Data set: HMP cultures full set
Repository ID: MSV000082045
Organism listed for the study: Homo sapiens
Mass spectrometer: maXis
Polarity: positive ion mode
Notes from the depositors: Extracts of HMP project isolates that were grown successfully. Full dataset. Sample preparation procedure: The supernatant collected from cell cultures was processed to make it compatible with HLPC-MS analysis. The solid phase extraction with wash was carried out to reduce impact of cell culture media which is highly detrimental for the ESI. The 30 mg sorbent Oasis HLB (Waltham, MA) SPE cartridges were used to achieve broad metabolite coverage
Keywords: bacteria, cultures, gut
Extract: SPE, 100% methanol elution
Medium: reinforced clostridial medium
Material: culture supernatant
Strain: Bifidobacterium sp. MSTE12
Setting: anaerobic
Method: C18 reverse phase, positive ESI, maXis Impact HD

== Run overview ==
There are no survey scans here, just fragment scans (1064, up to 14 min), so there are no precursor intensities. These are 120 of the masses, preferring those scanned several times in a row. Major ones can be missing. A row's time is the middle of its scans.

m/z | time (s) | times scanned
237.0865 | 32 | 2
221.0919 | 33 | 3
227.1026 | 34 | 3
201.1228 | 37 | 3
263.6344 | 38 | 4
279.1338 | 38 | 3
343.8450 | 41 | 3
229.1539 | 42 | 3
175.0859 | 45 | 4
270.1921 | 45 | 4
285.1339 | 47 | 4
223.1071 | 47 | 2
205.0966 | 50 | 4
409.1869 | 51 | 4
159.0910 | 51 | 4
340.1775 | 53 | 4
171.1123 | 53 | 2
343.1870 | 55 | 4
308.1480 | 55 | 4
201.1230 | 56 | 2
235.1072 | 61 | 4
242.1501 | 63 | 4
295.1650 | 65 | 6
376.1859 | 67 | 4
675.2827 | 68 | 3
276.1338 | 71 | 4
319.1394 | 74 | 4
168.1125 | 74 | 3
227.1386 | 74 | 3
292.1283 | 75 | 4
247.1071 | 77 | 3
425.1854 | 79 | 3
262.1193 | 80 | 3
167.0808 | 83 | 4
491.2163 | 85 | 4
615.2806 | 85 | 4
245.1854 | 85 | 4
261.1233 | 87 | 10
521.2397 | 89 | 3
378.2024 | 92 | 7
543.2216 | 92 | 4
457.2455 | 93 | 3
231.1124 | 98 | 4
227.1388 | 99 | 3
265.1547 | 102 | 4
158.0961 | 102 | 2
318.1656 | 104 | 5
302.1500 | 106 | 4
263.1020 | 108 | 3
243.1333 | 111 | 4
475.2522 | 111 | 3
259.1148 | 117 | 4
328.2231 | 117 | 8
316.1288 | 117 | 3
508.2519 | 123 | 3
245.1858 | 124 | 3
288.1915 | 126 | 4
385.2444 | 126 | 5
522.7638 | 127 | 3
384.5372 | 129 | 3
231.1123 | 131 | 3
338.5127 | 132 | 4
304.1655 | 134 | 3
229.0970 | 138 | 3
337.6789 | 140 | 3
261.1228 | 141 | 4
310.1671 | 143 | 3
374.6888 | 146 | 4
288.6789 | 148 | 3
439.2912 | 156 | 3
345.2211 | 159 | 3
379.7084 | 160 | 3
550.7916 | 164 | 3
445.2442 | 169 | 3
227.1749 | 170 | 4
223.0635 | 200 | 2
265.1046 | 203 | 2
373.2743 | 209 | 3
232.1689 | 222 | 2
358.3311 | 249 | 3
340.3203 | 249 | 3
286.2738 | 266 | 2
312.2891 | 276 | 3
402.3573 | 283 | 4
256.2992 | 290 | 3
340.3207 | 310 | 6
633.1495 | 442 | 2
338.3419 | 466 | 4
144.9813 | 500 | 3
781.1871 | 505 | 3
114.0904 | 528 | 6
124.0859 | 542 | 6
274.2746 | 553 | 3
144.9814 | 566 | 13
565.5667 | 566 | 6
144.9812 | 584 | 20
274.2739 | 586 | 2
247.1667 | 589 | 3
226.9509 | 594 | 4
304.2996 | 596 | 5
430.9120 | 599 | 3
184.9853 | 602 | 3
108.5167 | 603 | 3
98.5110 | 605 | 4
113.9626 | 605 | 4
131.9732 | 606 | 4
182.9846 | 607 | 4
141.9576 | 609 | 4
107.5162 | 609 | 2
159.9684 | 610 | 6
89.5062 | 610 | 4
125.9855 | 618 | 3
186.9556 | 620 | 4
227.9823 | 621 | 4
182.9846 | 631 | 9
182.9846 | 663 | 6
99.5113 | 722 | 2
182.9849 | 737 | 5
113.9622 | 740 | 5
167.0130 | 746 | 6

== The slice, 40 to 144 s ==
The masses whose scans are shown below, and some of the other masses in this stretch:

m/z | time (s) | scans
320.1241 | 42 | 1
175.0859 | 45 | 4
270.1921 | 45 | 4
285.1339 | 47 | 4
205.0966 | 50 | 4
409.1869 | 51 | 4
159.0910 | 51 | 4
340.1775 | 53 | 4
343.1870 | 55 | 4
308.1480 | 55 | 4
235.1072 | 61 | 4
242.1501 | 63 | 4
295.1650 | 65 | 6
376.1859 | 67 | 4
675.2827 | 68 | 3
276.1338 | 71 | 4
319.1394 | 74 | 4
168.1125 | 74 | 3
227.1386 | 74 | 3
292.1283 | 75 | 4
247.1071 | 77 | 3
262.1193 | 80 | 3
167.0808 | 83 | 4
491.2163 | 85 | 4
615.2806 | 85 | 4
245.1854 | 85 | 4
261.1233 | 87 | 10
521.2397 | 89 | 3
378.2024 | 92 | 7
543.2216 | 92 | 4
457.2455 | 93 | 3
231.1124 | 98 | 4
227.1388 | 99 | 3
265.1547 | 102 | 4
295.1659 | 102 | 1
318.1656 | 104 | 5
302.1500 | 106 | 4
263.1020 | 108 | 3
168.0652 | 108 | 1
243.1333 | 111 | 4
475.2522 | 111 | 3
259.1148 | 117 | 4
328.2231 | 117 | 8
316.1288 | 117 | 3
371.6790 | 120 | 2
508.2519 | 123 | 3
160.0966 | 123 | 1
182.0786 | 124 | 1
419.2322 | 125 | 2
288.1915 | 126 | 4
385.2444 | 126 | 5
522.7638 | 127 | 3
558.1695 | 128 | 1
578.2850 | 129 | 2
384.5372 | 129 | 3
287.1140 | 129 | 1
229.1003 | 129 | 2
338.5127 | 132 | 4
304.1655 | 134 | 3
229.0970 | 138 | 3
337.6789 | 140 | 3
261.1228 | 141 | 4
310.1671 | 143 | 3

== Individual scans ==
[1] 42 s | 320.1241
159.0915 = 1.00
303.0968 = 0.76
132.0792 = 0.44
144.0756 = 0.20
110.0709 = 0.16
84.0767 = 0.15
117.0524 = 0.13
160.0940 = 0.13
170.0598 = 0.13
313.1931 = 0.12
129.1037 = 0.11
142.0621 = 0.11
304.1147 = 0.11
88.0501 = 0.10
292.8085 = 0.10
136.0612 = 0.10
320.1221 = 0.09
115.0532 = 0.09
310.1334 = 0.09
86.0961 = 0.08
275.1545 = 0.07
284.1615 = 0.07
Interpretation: Likely formula C15H17N3O5 ([M+H]+, ion C15H18N3O5+). Confidence 0.96. Class: Carboxylic acids and derivatives.
Ranked candidates for C15H17N3O5 [M+H]+:
  Tryptophyl-Aspartate, NC(Cc1c[nH]c2ccccc12)C(=O)NC(CC(=O)O)C(=O)O: 38%
  CC(NC(=O)C(N)Cc1c[nH]c2ccccc12)(C(=O)O)C(=O)O (in silico): 5%
  something else: 57%
Assigned peaks:
  m/z 86.0961 C5H12N+
  m/z 110.0709 C5H8N3+
  m/z 115.0532 C9H7+
  m/z 132.0792 C9H10N+
  m/z 144.0756 C5H10N3O2+
  m/z 159.0915 C10H11N2+
  m/z 170.0598 C11H8NO+
  m/z 303.0968 C15H15N2O5+ loss of NH3
  m/z 320.1221 precursor

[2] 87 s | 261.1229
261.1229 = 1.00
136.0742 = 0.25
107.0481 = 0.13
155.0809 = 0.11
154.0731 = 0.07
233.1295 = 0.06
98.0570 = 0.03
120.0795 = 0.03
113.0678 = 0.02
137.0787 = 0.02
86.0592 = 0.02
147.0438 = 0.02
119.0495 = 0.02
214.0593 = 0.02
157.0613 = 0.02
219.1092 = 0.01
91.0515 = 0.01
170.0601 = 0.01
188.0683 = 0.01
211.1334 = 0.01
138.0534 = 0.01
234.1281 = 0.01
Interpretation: Level 3: C14H16N2O3 | [M+H]+ | cyclo(tyrosyl-prolyl) or isomer | O=C1C(Cc2ccc(O)cc2)N=C(O)C2CCCN12. Class: Organic acids and derivatives > Carboxylic acids and derivatives.
Assigned peaks:
  m/z 107.0481 C7H7O+
  m/z 119.0495 C8H7O+
  m/z 136.0742 C8H10NO+
  m/z 147.0438 C9H7O2+
  m/z 154.0731 C7H10N2O2+•
  m/z 155.0809 C7H11N2O2+
  m/z 261.1229 precursor

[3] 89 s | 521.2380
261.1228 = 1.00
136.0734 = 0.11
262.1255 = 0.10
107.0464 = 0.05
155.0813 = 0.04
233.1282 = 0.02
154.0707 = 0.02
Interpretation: Elutes with scan 2, and together they fit one molecule, C14H16N2O3, as [M+H]+ there and [2M+H]+ here. The ion is then C28H33N4O6+.
Assigned peaks:
  m/z 155.0813 C7H11N2O2+
  m/z 261.1228 C14H17N2O3+

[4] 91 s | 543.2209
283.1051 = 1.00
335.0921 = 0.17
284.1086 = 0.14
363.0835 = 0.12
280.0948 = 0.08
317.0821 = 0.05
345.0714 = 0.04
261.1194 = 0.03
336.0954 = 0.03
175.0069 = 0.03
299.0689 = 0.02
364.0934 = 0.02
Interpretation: The ion is C28H32N4NaO6+. Confidence 0.98. Class: Carboxylic acids and derivatives.
Assigned peaks:
  m/z 317.0821 C12H14N4NaO5+

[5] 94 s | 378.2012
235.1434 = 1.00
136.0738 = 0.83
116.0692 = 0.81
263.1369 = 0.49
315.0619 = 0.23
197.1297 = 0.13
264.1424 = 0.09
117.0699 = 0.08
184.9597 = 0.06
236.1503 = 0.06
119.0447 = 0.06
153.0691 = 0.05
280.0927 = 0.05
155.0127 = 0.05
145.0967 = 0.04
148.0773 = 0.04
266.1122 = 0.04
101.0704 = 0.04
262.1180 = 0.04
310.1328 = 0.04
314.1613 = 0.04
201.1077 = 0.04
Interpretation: Likely formula C19H27N3O5 ([M+H]+, ion C19H28N3O5+). Confidence 0.94. Class: Carboxylic acids and derivatives.
Ranked candidates for C19H27N3O5 [M+H]+:
  Tyr-Val-Pro, CC(C)C(NC(=O)C(N)Cc1ccc(O)cc1)C(=O)N1CCCC1C(=O)O: 14%
  Val-Tyr-Pro, CC(C)C(N)C(=O)NC(Cc1ccc(O)cc1)C(=O)N1CCCC1C(=O)O: 7%
  something else: 79%
Assigned peaks:
  m/z 101.0704 C4H9N2O+
  m/z 116.0692 C5H10NO2+
  m/z 119.0447 C3H7N2O3+
  m/z 136.0738 C8H10NO+
  m/z 145.0967 C6H13N2O2+
  m/z 153.0691 C12H9+
  m/z 235.1434 C13H19N2O2+
  m/z 262.1180 C13H16N3O3+
  m/z 263.1369 C14H19N2O3+
  m/z 266.1122 C12H16N3O4+
  m/z 280.0927 C12H14N3O5+ loss of C7H14

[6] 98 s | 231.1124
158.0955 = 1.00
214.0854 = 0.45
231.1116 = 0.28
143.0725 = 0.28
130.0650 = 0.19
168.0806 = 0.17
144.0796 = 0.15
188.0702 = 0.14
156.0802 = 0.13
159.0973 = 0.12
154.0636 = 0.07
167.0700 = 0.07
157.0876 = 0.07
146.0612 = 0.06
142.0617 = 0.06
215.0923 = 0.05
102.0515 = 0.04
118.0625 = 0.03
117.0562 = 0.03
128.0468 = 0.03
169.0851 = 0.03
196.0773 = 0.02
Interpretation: Putatively Tetrahydroharman-3-carboxylic acid (C13H14N2O2, [M+H]+): CC1NC(C(=O)O)Cc2c1[nH]c1ccccc21 A positional isomer or stereoisomer could give the same spectrum. Class: Alkaloids and derivatives > Harmala alkaloids.
Assigned peaks:
  m/z 130.0650 C9H8N+ indolylmethyl (quinolinium)
  m/z 143.0725 C10H9N+•
  m/z 144.0796 C10H10N+ loss of C3H5NO2
  m/z 154.0636 C11H8N+ loss of C2H7NO2
  m/z 156.0802 C11H10N+ loss of C2H5NO2
  m/z 158.0955 C11H12N+ loss of C2H3NO2
  m/z 168.0806 C12H10N+ loss of CH5NO2
  m/z 188.0702 C11H10NO2+ loss of C2H5N
  m/z 214.0854 C13H12NO2+ loss of NH3
  m/z 231.1116 precursor

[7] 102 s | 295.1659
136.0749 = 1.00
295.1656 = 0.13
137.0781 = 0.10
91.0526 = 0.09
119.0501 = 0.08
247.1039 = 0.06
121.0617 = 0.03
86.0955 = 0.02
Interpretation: [M+H]+, C15H22N2O4, c1cc(CC(N)C(=O)NC(CC(C)C)C(=O)O)ccc1O, H-Tyr-Leu-OH [level 2] The spectrum does not separate it from H-Tyr-Ile-OH (CCC(C)C(NC(=O)C(N)Cc1ccc(O)cc1)C(=O)O). Belongs to Organic acids and derivatives / Carboxylic acids and derivatives.
Assigned peaks:
  m/z 86.0955 C5H12N+
  m/z 91.0526 C7H7+
  m/z 136.0749 C8H10NO+
  m/z 295.1656 precursor

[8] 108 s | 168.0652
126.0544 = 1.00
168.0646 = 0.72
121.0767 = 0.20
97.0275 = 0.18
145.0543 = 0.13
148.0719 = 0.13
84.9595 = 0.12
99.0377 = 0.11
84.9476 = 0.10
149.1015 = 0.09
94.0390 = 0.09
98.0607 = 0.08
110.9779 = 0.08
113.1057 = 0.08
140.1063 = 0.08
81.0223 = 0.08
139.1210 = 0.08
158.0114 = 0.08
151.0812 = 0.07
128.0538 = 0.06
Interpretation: Likely formula C8H9NO3 ([M+H]+, ion C8H10NO3+). Confidence 0.94.
Assigned peaks:
  m/z 97.0275 C5H5O2+ loss of C3H5NO
  m/z 98.0607 C5H8NO+ loss of C3H2O2
  m/z 126.0544 C6H8NO2+ loss of C2H2O
  m/z 168.0646 precursor

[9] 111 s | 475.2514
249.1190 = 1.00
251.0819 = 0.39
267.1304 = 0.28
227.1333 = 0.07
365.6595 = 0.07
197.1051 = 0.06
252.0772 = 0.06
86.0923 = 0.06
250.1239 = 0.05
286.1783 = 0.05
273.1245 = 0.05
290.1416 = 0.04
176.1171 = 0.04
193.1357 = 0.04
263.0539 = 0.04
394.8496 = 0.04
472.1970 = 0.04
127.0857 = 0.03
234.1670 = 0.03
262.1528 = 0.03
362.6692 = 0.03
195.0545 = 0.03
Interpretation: The ion is C22H36N4NaO6+. Confidence 0.95.
Assigned peaks:
  m/z 176.1171 C10H14N3+
  m/z 227.1333 C6H19N4O5+
  m/z 273.1245 C20H17O+

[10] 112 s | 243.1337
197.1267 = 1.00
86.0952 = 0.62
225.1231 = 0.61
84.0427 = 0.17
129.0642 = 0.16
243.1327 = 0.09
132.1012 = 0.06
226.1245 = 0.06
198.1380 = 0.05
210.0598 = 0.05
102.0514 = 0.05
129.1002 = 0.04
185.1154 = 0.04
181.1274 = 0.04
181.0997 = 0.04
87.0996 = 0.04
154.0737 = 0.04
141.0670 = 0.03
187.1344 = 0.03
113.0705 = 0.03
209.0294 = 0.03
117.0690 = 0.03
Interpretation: Likely formula C11H18N2O4 ([M+H]+, ion C11H19N2O4+). Confidence 0.81. Class: Carboxylic acids and derivatives.
Ranked candidates for C11H18N2O4 [M+H]+:
  3-(5-butan-2-yl-3,6-dioxopiperazin-2-yl)propanoic acid, CCC(C)C1NC(=O)C(CCC(=O)O)NC1=O: 7%
  PyroglutamylIsoleucine, CCC(C)C(NC(=O)C1CCC(=O)N1)C(=O)O: 6%
  Pyroglutamylleucine, CC(C)CC(NC(=O)C1CCC(=O)N1)C(=O)O: 5%
  something else: 82%
Assigned peaks:
  m/z 84.0427 C4H6NO+
  m/z 86.0952 C5H12N+
  m/z 129.0642 C5H9N2O2+
  m/z 132.1012 C6H14NO2+
  m/z 185.1154 C10H17O3+ loss of CH2N2O
  m/z 197.1267 C10H17N2O2+ loss of CH2O2
  m/z 225.1231 C11H17N2O3+ loss of H2O
  m/z 243.1327 precursor

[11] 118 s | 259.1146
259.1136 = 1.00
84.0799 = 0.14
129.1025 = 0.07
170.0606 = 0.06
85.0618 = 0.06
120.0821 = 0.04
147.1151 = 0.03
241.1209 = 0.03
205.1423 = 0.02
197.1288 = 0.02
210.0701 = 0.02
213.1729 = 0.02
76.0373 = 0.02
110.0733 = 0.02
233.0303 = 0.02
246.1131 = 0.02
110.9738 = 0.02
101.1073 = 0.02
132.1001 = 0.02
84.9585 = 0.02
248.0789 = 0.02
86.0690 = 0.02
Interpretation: Small ions: 101.1073 C5H13N2+, 84.0799 C5H10N+. Possible markers: 84.0799 (lysine or pipecolate immonium). No confident formula. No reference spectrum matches.

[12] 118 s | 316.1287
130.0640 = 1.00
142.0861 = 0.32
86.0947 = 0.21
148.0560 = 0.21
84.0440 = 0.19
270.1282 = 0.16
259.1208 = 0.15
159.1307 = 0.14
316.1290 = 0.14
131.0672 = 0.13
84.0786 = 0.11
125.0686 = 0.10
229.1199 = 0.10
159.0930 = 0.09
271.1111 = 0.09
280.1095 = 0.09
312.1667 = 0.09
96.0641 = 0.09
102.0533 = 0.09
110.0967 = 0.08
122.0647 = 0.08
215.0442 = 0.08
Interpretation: Likely formula C16H17N3O4 ([M+H]+, ion C16H18N3O4+). Confidence 0.83.
Assigned peaks:
  m/z 84.0440 C4H6NO+
  m/z 102.0533 C4H8NO2+
  m/z 110.0967 C7H12N+
  m/z 130.0640 C9H8N+
  m/z 142.0861 C7H12NO2+
  m/z 215.0442 C11H7N2O3+
  m/z 259.1208 C15H17NO3+•
  m/z 316.1290 precursor

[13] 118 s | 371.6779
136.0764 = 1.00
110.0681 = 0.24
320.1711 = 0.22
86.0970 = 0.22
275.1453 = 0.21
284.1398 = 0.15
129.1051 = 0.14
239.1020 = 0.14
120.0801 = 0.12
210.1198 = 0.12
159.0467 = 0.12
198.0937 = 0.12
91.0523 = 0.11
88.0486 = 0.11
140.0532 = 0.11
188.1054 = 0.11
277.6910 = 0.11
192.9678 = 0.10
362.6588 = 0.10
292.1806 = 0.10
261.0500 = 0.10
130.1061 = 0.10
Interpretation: Small ions: 120.0801 C8H10N+, 86.0970 C5H12N+. Possible markers: 86.0970 (leucine or isoleucine immonium). No confident formula. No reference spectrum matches.

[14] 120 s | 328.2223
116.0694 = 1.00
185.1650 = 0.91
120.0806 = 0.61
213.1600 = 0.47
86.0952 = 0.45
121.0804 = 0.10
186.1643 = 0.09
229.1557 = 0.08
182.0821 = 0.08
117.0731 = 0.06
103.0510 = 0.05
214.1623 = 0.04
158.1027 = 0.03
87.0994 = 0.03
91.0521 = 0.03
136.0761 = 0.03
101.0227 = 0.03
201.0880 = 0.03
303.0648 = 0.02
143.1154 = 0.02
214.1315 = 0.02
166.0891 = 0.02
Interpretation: Likely formula C16H29N3O4 ([M+H]+, ion C16H30N3O4+). Confidence 0.97. Class: Carboxylic acids and derivatives.
Ranked candidates for C16H29N3O4 [M+H]+:
  Val-Leu-Pro, CC(C)CC(NC(=O)C(N)C(C)C)C(=O)N1CCCC1C(=O)O: 29%
  Val-Ile-Pro, CCC(C)C(NC(=O)C(N)C(C)C)C(=O)N1CCCC1C(=O)O: 14%
  Ile-Val-Pro, CCC(C)C(N)C(=O)NC(C(=O)N1CCCC1C(=O)O)C(C)C: 6%
  Leu-Val-Pro, CC(C)CC(N)C(=O)NC(C(=O)N1CCCC1C(=O)O)C(C)C: 5%
  something else: 46%
Assigned peaks:
  m/z 86.0952 C5H12N+
  m/z 116.0694 C5H10NO2+
  m/z 120.0806 C8H10N+
  m/z 185.1650 C10H21N2O+
  m/z 213.1600 C11H21N2O2+

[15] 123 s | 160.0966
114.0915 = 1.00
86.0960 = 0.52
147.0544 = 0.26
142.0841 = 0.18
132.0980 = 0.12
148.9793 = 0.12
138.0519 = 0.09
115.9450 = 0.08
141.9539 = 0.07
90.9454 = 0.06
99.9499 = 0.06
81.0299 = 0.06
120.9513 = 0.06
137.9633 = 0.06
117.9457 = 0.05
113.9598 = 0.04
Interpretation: Likely formula C7H13NO3 ([M+H]+, ion C7H14NO3+). Confidence 0.94.
Assigned peaks:
  m/z 86.0960 C5H12N+ loss of C2H2O3
  m/z 114.0915 C6H12NO+ loss of CH2O2

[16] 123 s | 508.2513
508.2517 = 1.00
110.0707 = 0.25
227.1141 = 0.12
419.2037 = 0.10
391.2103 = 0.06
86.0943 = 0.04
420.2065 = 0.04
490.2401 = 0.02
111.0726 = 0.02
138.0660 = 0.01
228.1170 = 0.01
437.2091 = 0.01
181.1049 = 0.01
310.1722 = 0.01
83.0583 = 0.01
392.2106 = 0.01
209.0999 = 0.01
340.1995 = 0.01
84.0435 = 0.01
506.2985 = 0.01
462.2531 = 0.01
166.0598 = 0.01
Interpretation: Likely formula C22H33N7O7 ([M+H]+, ion C22H34N7O7+). Confidence 0.92. Class: Polypeptides.
Ranked candidates for C22H33N7O7 [M+H]+:
  CCC(C)C(NC(=O)CNC(=O)C1CCC(=O)N1)C(=O)NC(Cc1cnc[nH]1)C(=O)NC(C)C(=O)O (in silico): 21%
  something else: 79%
Assigned peaks:
  m/z 110.0707 C5H8N3+
  m/z 138.0660 C6H8N3O+
  m/z 209.0999 C8H17O6+
  m/z 392.2106 C15H30N5O7+
  m/z 419.2037 C19H27N6O5+ loss of C3H7NO2
  m/z 437.2091 C19H29N6O6+ loss of C3H5NO
  m/z 490.2401 C22H32N7O6+ loss of H2O
  m/z 508.2517 precursor

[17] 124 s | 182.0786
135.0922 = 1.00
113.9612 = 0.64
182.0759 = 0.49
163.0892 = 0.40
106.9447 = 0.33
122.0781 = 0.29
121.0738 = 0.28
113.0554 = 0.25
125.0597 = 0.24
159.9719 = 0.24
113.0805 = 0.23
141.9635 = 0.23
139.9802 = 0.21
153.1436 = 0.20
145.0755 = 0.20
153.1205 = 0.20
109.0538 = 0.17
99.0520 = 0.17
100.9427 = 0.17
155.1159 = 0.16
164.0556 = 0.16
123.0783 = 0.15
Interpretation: Elutes with scan 15, and together they fit one molecule, C7H13NO3, as [M+H]+ there and [M+Na]+ here. That would make the ion C7H13NNaO3+.

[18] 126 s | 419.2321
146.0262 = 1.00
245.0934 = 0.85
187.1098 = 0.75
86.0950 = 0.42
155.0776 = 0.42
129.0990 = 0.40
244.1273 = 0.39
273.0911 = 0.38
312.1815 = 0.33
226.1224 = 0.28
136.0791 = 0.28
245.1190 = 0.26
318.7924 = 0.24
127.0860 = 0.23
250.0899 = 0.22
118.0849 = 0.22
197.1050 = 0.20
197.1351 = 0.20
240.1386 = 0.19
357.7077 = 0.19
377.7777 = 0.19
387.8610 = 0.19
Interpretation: Small ions: 118.0849 C5H12NO2+, 86.0950 C5H12N+. Possible markers: 86.0950 (leucine or isoleucine immonium). No confident formula. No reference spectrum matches.

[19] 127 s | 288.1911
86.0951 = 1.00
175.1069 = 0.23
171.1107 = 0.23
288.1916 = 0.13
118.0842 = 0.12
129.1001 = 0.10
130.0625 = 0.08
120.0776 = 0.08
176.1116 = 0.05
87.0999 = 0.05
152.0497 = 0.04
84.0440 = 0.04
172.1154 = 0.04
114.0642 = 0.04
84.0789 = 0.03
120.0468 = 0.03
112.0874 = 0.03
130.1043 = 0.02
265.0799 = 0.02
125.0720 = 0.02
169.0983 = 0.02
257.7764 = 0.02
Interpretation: Likely formula C13H25N3O4 ([M+H]+, ion C13H26N3O4+). Confidence 0.97. Class: Polypeptides.
Ranked candidates for C13H25N3O4 [M+H]+:
  Leu-Gly-Val, CC(C)CC(N)C(=O)NCC(=O)NC(C(=O)O)C(C)C: 28%
  Ile-Gly-Val, CCC(C)C(N)C(=O)NCC(=O)NC(C(=O)O)C(C)C: 17%
  something else: 55%
Assigned peaks:
  m/z 84.0440 C4H6NO+
  m/z 86.0951 C5H12N+
  m/z 152.0497 C11H6N+
  m/z 171.1107 C8H15N2O2+
  m/z 175.1069 C7H15N2O3+
  m/z 288.1916 precursor

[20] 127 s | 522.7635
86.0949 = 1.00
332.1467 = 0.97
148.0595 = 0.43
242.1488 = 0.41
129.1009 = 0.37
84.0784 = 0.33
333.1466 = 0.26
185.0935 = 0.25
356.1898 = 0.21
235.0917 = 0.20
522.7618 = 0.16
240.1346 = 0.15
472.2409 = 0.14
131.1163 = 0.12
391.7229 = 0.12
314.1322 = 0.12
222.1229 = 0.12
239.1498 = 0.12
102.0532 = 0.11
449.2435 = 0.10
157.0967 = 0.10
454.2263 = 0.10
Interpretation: Small ions: 102.0532 C4H8NO2+, 86.0949 C5H12N+. Possible markers: 86.0949 (leucine or isoleucine immonium). No confident formula. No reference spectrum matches.

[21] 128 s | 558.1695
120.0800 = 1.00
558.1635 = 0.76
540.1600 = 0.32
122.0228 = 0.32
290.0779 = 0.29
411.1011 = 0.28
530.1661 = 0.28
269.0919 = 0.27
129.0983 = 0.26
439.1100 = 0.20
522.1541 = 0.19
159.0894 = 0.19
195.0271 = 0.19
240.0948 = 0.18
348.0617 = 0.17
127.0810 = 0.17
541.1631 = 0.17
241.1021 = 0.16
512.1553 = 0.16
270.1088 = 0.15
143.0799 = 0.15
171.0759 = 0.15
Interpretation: Likely formula C22H31N5O8S2 ([M+H]+, ion C22H32N5O8S2+). This scan alone may not settle the call. Confidence 0.76.
Assigned peaks:
  m/z 120.0800 C8H10N+
  m/z 122.0228 C6H4NO2+
  m/z 143.0799 C6H11N2O2+
  m/z 171.0759 C7H11N2O3+
  m/z 195.0271 C9H7O5+
  m/z 439.1100 C18H23N4O5S2+
  m/z 541.1631 C22H31N5O7S2+•
  m/z 558.1635 precursor

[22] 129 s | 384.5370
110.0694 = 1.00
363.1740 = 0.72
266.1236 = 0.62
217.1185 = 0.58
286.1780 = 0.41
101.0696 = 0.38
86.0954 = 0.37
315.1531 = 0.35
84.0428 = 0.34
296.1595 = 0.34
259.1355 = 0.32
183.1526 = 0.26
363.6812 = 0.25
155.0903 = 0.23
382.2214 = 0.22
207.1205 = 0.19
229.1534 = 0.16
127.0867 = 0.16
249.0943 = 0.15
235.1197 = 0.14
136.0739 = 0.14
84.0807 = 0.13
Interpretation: Small ions: 127.0867 C6H11N2O+, 101.0696 C4H9N2O+, 86.0954 C5H12N+, 84.0807 C5H10N+. Possible markers: 86.0954 (leucine or isoleucine immonium). No confident formula. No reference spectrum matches.

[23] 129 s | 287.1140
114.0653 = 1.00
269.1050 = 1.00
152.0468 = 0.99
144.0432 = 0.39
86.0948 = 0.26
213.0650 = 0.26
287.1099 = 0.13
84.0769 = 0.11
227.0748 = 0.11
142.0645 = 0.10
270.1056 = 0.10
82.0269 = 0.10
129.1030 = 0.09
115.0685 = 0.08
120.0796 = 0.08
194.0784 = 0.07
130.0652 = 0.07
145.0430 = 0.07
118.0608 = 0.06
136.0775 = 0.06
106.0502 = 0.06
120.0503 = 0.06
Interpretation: Likely formula C14H14N4O3 ([M+H]+, ion C14H15N4O3+). Confidence 0.74.
Assigned peaks:
  m/z 106.0502 C3H8NO3+
  m/z 114.0653 C4H8N3O+
  m/z 118.0608 C3H8N3O2+
  m/z 120.0796 C8H10N+
  m/z 130.0652 C9H8N+
  m/z 142.0645 C10H8N+
  m/z 144.0432 C9H6NO+
  m/z 152.0468 C8H8O3+•
  m/z 213.0650 C12H9N2O2+ loss of C2H6N2O
  m/z 287.1099 precursor

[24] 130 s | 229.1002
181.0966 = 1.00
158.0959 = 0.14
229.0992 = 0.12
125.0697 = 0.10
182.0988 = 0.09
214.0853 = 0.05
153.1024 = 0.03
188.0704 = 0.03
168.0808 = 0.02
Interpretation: [M+H]+ of C10H16N2O2S; a weak lead is cyclo(methionylpropyl), CSCCC1NC(=O)C2CCCN2C1=O or something close to it. Confidence 0.64. Class: Carboxylic acids and derivatives.
Assigned peaks:
  m/z 125.0697 C6H9N2O+
  m/z 181.0966 C9H13N2O2+ loss of CH4S
  m/z 229.0992 precursor

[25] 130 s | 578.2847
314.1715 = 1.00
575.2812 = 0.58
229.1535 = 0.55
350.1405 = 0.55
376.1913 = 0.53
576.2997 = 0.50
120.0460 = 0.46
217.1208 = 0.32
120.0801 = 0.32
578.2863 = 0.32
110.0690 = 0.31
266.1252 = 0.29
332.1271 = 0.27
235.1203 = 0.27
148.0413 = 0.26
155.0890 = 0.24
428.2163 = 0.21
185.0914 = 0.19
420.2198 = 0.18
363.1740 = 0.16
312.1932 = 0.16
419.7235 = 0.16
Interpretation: Likely formula C24H43N5O9S ([M+H]+, ion C24H44N5O9S+). Confidence 0.82.
Ranked candidates for C24H43N5O9S [M+H]+:
  CC(C)CC(NC(=O)C1CCCN1C(=O)C(CCS(C)=O)NC(=O)C(NC(=O)C(N)C(C)O)C(C)O)C(=O)O (in silico): 7%
  CCC(C)C(NC(=O)C1CCCN1C(=O)C(CCS(C)=O)NC(=O)C(NC(=O)C(N)C(C)O)C(C)O)C(=O)O (in silico): 3%
  something else: 90%
Assigned peaks:
  m/z 120.0801 C8H10N+
  m/z 148.0413 C5H10NO2S+
  m/z 155.0890 C9H15S+
  m/z 185.0914 C8H13N2O3+
  m/z 217.1208 C14H17O2+
  m/z 229.1535 C11H21N2O3+
  m/z 350.1405 C14H24NO9+
  m/z 363.1740 C15H27N2O8+
  m/z 376.1913 C21H30NO3S+
  m/z 578.2863 precursor

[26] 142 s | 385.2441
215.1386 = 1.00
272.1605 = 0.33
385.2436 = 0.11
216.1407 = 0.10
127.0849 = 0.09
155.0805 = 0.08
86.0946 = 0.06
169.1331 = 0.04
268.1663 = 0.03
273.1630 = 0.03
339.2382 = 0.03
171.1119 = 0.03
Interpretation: Likely formula C18H32N4O5 ([M+H]+, ion C18H33N4O5+). Confidence 0.99. Class: Polypeptides.
Ranked candidates for C18H32N4O5 [M+H]+:
  CCC(C)C(N)C(=O)NCC(=O)N1CCCC1C(=O)NC(C(=O)O)C(C)C (in silico): 11%
  CC(C)CC(N)C(=O)NCC(=O)N1CCCC1C(=O)NC(C(=O)O)C(C)C (in silico): 11%
  something else: 78%
Assigned peaks:
  m/z 127.0849 C6H11N2O+
  m/z 155.0805 C7H11N2O2+
  m/z 169.1331 C9H17N2O+
  m/z 215.1386 C10H19N2O3+
  m/z 385.2436 precursor

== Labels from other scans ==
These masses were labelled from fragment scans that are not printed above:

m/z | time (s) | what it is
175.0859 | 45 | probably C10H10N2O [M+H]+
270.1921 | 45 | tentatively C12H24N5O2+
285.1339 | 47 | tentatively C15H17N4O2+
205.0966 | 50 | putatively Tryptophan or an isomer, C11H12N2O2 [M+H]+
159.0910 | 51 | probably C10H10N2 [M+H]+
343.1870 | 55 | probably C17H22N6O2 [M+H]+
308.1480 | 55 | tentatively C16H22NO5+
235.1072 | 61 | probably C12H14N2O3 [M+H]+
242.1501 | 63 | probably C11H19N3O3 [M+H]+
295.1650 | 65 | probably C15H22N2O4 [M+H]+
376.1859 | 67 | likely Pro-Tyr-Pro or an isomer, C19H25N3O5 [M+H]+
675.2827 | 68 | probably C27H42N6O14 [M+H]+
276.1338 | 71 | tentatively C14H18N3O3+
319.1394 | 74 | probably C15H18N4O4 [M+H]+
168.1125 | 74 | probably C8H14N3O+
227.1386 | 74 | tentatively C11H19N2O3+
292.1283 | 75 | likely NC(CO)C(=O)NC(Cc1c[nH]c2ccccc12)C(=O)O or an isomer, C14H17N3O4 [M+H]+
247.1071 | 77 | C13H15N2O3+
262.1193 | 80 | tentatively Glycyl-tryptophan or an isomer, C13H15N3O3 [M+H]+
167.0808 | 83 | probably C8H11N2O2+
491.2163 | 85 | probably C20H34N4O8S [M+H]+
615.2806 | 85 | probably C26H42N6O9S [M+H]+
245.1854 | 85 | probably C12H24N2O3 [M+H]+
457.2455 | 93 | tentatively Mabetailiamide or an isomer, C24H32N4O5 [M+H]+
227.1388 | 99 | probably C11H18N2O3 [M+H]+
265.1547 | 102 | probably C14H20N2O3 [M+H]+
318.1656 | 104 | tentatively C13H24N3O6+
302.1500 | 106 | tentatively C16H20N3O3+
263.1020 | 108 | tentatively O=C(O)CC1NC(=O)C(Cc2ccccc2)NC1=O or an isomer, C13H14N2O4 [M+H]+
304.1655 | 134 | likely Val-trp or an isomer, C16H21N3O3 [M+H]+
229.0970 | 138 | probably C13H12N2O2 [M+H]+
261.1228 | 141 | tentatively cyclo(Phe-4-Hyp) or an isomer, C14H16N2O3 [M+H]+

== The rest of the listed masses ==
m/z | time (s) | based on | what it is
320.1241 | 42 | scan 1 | probably C15H17N3O5 [M+H]+
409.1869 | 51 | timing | probably [2M+H]+ of the molecule that gives 205.0966 (putatively Tryptophan or an isomer)
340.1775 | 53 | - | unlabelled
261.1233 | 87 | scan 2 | tentatively cyclo(tyrosyl-prolyl) or an isomer, C14H16N2O3 [M+H]+
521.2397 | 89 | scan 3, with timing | probably [2M+H]+ of the molecule that gives 261.1233 (tentatively cyclo(tyrosyl-prolyl) or an isomer)
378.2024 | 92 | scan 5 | probably C19H27N3O5 [M+H]+
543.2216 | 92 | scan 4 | C28H32N4NaO6+
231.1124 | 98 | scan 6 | putatively Tetrahydroharman-3-carboxylic acid, C13H14N2O2 [M+H]+
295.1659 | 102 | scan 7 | putatively H-Tyr-Leu-OH or an isomer, C15H22N2O4 [M+H]+
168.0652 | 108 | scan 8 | probably C8H9NO3 [M+H]+
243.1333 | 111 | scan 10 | probably C11H18N2O4 [M+H]+
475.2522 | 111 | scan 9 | C22H36N4NaO6+
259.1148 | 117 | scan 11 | unlabelled
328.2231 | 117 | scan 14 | probably C16H29N3O4 [M+H]+
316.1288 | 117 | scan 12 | probably C16H17N3O4 [M+H]+
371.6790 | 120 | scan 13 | unlabelled
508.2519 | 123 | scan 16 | probably C22H33N7O7 [M+H]+
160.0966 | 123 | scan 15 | probably C7H13NO3 [M+H]+
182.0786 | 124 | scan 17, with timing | probably [M+Na]+ of the molecule that gives 160.0966 (C7H13NO3)
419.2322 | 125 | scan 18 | unlabelled
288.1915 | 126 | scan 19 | probably C13H25N3O4 [M+H]+
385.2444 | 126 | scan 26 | probably C18H32N4O5 [M+H]+
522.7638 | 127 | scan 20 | unlabelled
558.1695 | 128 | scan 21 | probably C22H31N5O8S2 [M+H]+
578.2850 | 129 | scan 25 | probably C24H43N5O9S [M+H]+
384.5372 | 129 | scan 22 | unlabelled
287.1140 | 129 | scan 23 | probably C14H14N4O3 [M+H]+
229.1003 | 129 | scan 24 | tentatively cyclo(methionylpropyl) or an isomer, C10H16N2O2S [M+H]+
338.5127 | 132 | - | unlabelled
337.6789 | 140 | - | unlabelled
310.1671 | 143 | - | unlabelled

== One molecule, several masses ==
- At 50 s, 2 masses probably come from one molecule, putatively Tryptophan or an isomer (C11H12N2O2): 205.0966 [M+H]+ and 409.1869 [2M+H]+.
- At 87 s, 2 masses probably come from one molecule, tentatively cyclo(tyrosyl-prolyl) or an isomer (C14H16N2O3): 261.1233 [M+H]+ and 521.2397 [2M+H]+.
- At 123 s, 2 masses probably come from one molecule, C7H13NO3: 160.0966 [M+H]+ and 182.0786 [M+Na]+.